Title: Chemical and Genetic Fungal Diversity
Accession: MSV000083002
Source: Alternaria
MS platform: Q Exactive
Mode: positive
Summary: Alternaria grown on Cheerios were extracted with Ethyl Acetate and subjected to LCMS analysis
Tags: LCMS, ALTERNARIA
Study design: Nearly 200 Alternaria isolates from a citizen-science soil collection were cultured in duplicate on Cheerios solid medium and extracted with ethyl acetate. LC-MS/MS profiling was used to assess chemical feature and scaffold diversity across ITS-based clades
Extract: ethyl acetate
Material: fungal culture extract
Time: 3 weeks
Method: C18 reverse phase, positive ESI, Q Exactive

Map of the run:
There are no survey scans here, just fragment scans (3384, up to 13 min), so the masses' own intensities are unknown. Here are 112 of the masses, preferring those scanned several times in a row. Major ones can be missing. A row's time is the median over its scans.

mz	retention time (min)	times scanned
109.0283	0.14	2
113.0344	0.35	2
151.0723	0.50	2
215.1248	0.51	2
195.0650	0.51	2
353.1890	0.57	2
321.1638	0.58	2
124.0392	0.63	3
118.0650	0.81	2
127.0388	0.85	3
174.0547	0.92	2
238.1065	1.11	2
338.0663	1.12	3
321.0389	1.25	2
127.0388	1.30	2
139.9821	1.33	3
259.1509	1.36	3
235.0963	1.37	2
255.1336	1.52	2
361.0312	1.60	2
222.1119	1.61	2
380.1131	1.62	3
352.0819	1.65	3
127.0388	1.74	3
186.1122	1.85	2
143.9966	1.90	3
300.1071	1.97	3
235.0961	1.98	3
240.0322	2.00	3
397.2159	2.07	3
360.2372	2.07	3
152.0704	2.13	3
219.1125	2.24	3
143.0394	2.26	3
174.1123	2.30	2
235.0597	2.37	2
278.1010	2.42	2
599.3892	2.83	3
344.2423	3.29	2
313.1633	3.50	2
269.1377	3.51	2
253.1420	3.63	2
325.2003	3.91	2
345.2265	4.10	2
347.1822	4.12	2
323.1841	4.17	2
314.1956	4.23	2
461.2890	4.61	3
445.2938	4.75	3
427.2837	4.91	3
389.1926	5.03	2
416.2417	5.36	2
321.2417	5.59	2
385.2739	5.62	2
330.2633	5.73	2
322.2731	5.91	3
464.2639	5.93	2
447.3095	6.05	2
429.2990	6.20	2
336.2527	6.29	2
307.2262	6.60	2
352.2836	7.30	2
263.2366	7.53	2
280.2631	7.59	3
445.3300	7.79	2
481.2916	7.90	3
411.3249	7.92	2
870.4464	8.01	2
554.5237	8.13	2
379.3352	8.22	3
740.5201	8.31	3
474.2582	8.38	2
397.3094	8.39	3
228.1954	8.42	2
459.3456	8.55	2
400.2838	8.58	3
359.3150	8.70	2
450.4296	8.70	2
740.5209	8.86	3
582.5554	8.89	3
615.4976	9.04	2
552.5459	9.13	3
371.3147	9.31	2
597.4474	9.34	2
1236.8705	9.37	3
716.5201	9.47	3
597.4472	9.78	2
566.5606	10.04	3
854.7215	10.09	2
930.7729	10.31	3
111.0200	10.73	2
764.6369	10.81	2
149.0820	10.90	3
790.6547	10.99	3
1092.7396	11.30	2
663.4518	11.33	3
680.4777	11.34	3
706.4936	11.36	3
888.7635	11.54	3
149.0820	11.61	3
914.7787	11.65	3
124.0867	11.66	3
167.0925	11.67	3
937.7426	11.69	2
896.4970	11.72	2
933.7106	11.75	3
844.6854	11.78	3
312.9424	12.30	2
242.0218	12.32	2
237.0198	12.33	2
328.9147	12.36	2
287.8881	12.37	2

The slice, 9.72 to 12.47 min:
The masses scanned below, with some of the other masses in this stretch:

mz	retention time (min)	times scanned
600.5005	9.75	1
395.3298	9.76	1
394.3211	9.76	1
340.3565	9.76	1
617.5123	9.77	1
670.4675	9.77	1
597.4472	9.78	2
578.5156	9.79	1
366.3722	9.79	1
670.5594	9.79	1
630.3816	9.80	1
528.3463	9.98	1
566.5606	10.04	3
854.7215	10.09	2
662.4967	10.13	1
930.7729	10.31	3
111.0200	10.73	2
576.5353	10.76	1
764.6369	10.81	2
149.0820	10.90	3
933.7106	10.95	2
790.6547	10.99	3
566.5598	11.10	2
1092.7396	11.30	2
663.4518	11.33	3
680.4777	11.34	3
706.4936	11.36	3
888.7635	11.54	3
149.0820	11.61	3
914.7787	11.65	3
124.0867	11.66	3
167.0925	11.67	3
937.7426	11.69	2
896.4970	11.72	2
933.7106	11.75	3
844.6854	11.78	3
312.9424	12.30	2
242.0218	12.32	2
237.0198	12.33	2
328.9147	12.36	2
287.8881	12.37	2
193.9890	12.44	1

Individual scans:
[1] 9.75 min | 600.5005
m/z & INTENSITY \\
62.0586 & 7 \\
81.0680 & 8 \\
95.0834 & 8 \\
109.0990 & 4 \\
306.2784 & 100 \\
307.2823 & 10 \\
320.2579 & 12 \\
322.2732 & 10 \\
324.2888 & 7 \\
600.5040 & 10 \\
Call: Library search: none. Formula candidates: C35H70NO4S+, score 0.10.

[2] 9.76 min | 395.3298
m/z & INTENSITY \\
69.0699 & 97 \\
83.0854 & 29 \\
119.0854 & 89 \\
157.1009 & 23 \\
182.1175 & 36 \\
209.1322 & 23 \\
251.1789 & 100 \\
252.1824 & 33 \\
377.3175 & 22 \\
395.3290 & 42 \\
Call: Composition C28H43O+; not identified further. This scan alone may not settle the call.
Candidates for C28H42O [M+H]+, with the chance of each: CC(C)C(C)C=CC(C)C1CCC2C3C=CC4=CC(=O)CCC4(C)C3CCC12C, p=26%; CC(C)C(C)C=CC(C)C1CCC2C1CCC1C3(C)CCC(=O)C=C3C=CC21C, p=8%; something else, p=66%
Peak assignments: 69.0699 C5H9+; 83.0854 C6H11+; 119.0854 C9H11+; 157.1009 C12H13+; 209.1322 C16H17+; 251.1789 C19H23+; 395.3290 precursor

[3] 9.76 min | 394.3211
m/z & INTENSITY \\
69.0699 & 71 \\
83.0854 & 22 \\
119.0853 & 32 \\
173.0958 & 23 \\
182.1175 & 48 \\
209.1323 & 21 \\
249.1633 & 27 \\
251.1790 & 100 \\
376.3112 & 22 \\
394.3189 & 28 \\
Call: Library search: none. Formula: undetermined. Mass differences fit H2O to 376.3112. Low-mass fragments fit 119.0853 C9H11+, 83.0854 C6H11+, 69.0699 C5H9+.

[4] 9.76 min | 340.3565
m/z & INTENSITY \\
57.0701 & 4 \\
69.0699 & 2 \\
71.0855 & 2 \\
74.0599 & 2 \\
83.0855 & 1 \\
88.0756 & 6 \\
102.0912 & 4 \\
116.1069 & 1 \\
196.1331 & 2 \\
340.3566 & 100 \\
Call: [M+H]+ of C22H45NO; a weak lead is Docosanamide, CCCCCCCCCCCCCCCCCCCCCC(N)=O or something close to it. Likely class: Fatty Acyls.
Candidates for C22H45NO [M+H]+, with the chance of each: Docosanamide, CCCCCCCCCCCCCCCCCCCCCC(N)=O, p=39%; something else, p=61%
Peak assignments: 57.0701 C4H9+; 69.0699 C5H9+; 71.0855 C5H11+; 74.0599 C3H8NO+; 83.0855 C6H11+; 88.0756 C4H10NO+; 102.0912 C5H12NO+; 116.1069 C6H14NO+; 340.3566 precursor

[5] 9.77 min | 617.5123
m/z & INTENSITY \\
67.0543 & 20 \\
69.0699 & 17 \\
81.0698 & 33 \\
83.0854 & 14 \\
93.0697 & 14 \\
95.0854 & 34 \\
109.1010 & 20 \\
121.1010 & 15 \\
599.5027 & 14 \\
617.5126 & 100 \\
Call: Ion formula probably C39H69O5+.
Peak assignments: 67.0543 C5H7+; 69.0699 C5H9+; 81.0698 C6H9+; 83.0854 C6H11+; 93.0697 C7H9+; 95.0854 C7H11+; 109.1010 C8H13+; 599.5027 C39H67O4+ (loss of H2O); 617.5126 precursor

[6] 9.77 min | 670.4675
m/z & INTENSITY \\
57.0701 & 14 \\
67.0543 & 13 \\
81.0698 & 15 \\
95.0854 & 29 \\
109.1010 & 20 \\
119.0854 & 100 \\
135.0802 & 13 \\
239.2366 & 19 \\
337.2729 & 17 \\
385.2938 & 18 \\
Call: C40H64NO7+; most likely C40H60O7 as [M+NH4]+. No structure assigned. This scan alone may not settle the call.
Peak assignments: 57.0701 C4H9+; 67.0543 C5H7+; 81.0698 C6H9+; 95.0854 C7H11+; 109.1010 C8H13+; 119.0854 C9H11+; 135.0802 C9H11O+; 239.2366 C16H31O+; 337.2729 C21H37O3+; 385.2938 C22H41O5+

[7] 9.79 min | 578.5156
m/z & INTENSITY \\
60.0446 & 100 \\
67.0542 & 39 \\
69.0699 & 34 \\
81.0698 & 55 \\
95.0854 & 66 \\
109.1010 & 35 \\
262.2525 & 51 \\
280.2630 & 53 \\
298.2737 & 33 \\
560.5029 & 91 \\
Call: C36H68NO4+; most likely C36H67NO4 as [M+H]+. No structure assigned.
Peak assignments: 60.0446 C2H6NO+; 67.0542 C5H7+; 69.0699 C5H9+; 81.0698 C6H9+; 95.0854 C7H11+; 109.1010 C8H13+; 262.2525 C18H32N+; 280.2630 C18H34NO+; 298.2737 C18H36NO2+; 560.5029 C36H66NO3+ (loss of H2O)

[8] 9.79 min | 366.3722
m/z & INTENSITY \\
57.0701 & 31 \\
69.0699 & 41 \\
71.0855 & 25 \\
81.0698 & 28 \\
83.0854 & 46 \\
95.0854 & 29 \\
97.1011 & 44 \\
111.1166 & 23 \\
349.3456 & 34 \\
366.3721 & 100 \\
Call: C24H48NO+; most likely C24H47NO as [M+H]+. No structure assigned. Likely class: Fatty Acyls.
Peak assignments: 57.0701 C4H9+; 69.0699 C5H9+; 71.0855 C5H11+; 81.0698 C6H9+; 83.0854 C6H11+; 95.0854 C7H11+; 97.1011 C7H13+; 111.1166 C8H15+; 349.3456 C24H45O+ (loss of NH3); 366.3721 precursor

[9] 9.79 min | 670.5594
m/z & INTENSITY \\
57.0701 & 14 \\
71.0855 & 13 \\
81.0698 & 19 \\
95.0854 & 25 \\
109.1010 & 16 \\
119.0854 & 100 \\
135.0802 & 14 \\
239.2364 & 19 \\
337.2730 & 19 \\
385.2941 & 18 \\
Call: C39H76NO7+; most likely C39H72O7 as [M+NH4]+. No structure assigned.
Peak assignments: 57.0701 C4H9+; 71.0855 C5H11+; 81.0698 C6H9+; 95.0854 C7H11+; 109.1010 C8H13+; 119.0854 C9H11+; 135.0802 C9H11O+; 239.2364 C16H31O+; 337.2730 C21H37O3+; 385.2941 C22H41O5+

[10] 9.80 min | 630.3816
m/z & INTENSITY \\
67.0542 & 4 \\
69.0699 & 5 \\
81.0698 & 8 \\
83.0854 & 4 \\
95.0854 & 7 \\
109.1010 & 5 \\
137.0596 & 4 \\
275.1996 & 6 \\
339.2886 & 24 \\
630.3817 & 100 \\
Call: C31H53N5NaO7+; most likely C31H53N5O7 as [M+Na]+. No structure assigned. Likely class: Peptidomimetics. This ion alone may not settle the call.
Peak assignments: 67.0542 C5H7+; 69.0699 C5H9+; 81.0698 C6H9+; 83.0854 C6H11+; 95.0854 C7H11+; 109.1010 C8H13+; 137.0596 C8H9O2+; 275.1996 C18H27O2+; 339.2886 C21H39O3+; 630.3817 precursor

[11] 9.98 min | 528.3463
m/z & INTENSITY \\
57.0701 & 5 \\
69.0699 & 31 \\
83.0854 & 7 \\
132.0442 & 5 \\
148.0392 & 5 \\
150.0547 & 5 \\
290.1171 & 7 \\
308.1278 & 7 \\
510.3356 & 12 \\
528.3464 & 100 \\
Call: The ion is best explained as C35H46NO3+.
Peak assignments: 57.0701 C4H9+; 69.0699 C5H9+; 83.0854 C6H11+; 132.0442 C8H6NO+; 148.0392 C8H6NO2+; 150.0547 C8H8NO2+; 290.1171 C19H16NO2+; 308.1278 C19H18NO3+; 510.3356 C35H44NO2+ (loss of H2O); 528.3464 precursor

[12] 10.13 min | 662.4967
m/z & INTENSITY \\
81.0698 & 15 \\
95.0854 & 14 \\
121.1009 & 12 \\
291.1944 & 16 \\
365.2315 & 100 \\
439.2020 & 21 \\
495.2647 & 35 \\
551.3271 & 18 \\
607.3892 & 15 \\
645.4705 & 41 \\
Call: Ion formula probably C39H68NO7+.
Peak assignments: 81.0698 C6H9+; 95.0854 C7H11+; 291.1944 C18H27O3+; 365.2315 C21H33O5+; 645.4705 C39H65O7+ (loss of NH3)

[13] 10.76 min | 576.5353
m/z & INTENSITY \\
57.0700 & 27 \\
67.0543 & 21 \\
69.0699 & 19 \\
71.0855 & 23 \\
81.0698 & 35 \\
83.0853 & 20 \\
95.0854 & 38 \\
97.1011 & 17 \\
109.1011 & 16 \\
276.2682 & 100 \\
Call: [M+H]+ of Cer 37:3;O2, C37H69NO3.
Peak assignments: 57.0700 C4H9+; 67.0543 C5H7+; 69.0699 C5H9+; 71.0855 C5H11+; 81.0698 C6H9+; 83.0853 C6H11+; 95.0854 C7H11+; 97.1011 C7H13+; 109.1011 C8H13+; 276.2682 C19H34N+

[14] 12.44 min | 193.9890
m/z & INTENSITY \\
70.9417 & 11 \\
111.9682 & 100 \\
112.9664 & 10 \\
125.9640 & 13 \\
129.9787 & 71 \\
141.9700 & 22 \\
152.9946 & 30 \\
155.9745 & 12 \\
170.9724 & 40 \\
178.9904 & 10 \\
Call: Reads as inorganic or metal-containing ion.

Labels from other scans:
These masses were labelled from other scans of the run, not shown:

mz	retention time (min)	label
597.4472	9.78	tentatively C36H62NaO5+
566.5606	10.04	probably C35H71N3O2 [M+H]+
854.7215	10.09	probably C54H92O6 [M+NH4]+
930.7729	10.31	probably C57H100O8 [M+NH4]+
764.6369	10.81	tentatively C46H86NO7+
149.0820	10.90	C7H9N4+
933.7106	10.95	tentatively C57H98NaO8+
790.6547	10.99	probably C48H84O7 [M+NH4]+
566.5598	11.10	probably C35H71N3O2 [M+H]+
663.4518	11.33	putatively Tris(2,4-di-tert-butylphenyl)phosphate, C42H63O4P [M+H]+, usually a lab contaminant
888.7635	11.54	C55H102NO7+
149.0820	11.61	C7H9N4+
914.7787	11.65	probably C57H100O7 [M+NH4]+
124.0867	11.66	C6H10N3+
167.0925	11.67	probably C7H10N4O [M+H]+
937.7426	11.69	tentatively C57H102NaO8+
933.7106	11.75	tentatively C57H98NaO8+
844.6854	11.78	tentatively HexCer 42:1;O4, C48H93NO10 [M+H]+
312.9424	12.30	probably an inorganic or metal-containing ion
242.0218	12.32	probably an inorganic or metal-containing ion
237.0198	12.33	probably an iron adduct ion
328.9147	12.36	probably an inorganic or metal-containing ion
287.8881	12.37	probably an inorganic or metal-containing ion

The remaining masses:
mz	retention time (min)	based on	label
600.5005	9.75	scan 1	unlabelled
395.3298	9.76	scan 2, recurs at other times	probably C28H43O+ (perhaps background, or a peak's tail)
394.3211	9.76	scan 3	unlabelled
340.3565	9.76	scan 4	tentatively Docosanamide or an isomer, C22H45NO [M+H]+, usually a lab contaminant
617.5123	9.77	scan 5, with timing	probably [M+H-2H2O]+ of the molecule that gives 670.5594 (C39H72O7)
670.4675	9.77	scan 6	probably C40H60O7 [M+NH4]+
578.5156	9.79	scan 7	probably C36H67NO4 [M+H]+
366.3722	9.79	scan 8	probably C24H47NO [M+H]+
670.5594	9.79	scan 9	probably C39H72O7 [M+NH4]+
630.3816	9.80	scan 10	probably C31H53N5O7 [M+Na]+
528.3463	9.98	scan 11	C35H46NO3+
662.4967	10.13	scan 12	tentatively C39H68NO7+
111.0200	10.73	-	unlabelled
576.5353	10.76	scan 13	Cer 37:3;O2, C37H69NO3 [M+H]+
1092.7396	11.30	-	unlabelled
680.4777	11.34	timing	probably [M+NH4]+ of the molecule that gives 663.4518 (putatively Tris(2,4-di-tert-butylphenyl)phosphate), usually a lab contaminant
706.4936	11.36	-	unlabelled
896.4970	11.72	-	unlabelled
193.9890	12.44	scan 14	probably an inorganic or metal-containing ion

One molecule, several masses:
- At 9.79 min, 2 masses probably come from one molecule, C39H72O7: 670.5594 [M+NH4]+ and 617.5123 [M+H-2H2O]+.
- At 11.33 min, 2 masses probably come from one molecule, putatively Tris(2,4-di-tert-butylphenyl)phosphate (C42H63O4P), usually a lab contaminant: 663.4518 [M+H]+ and 680.4777 [M+NH4]+.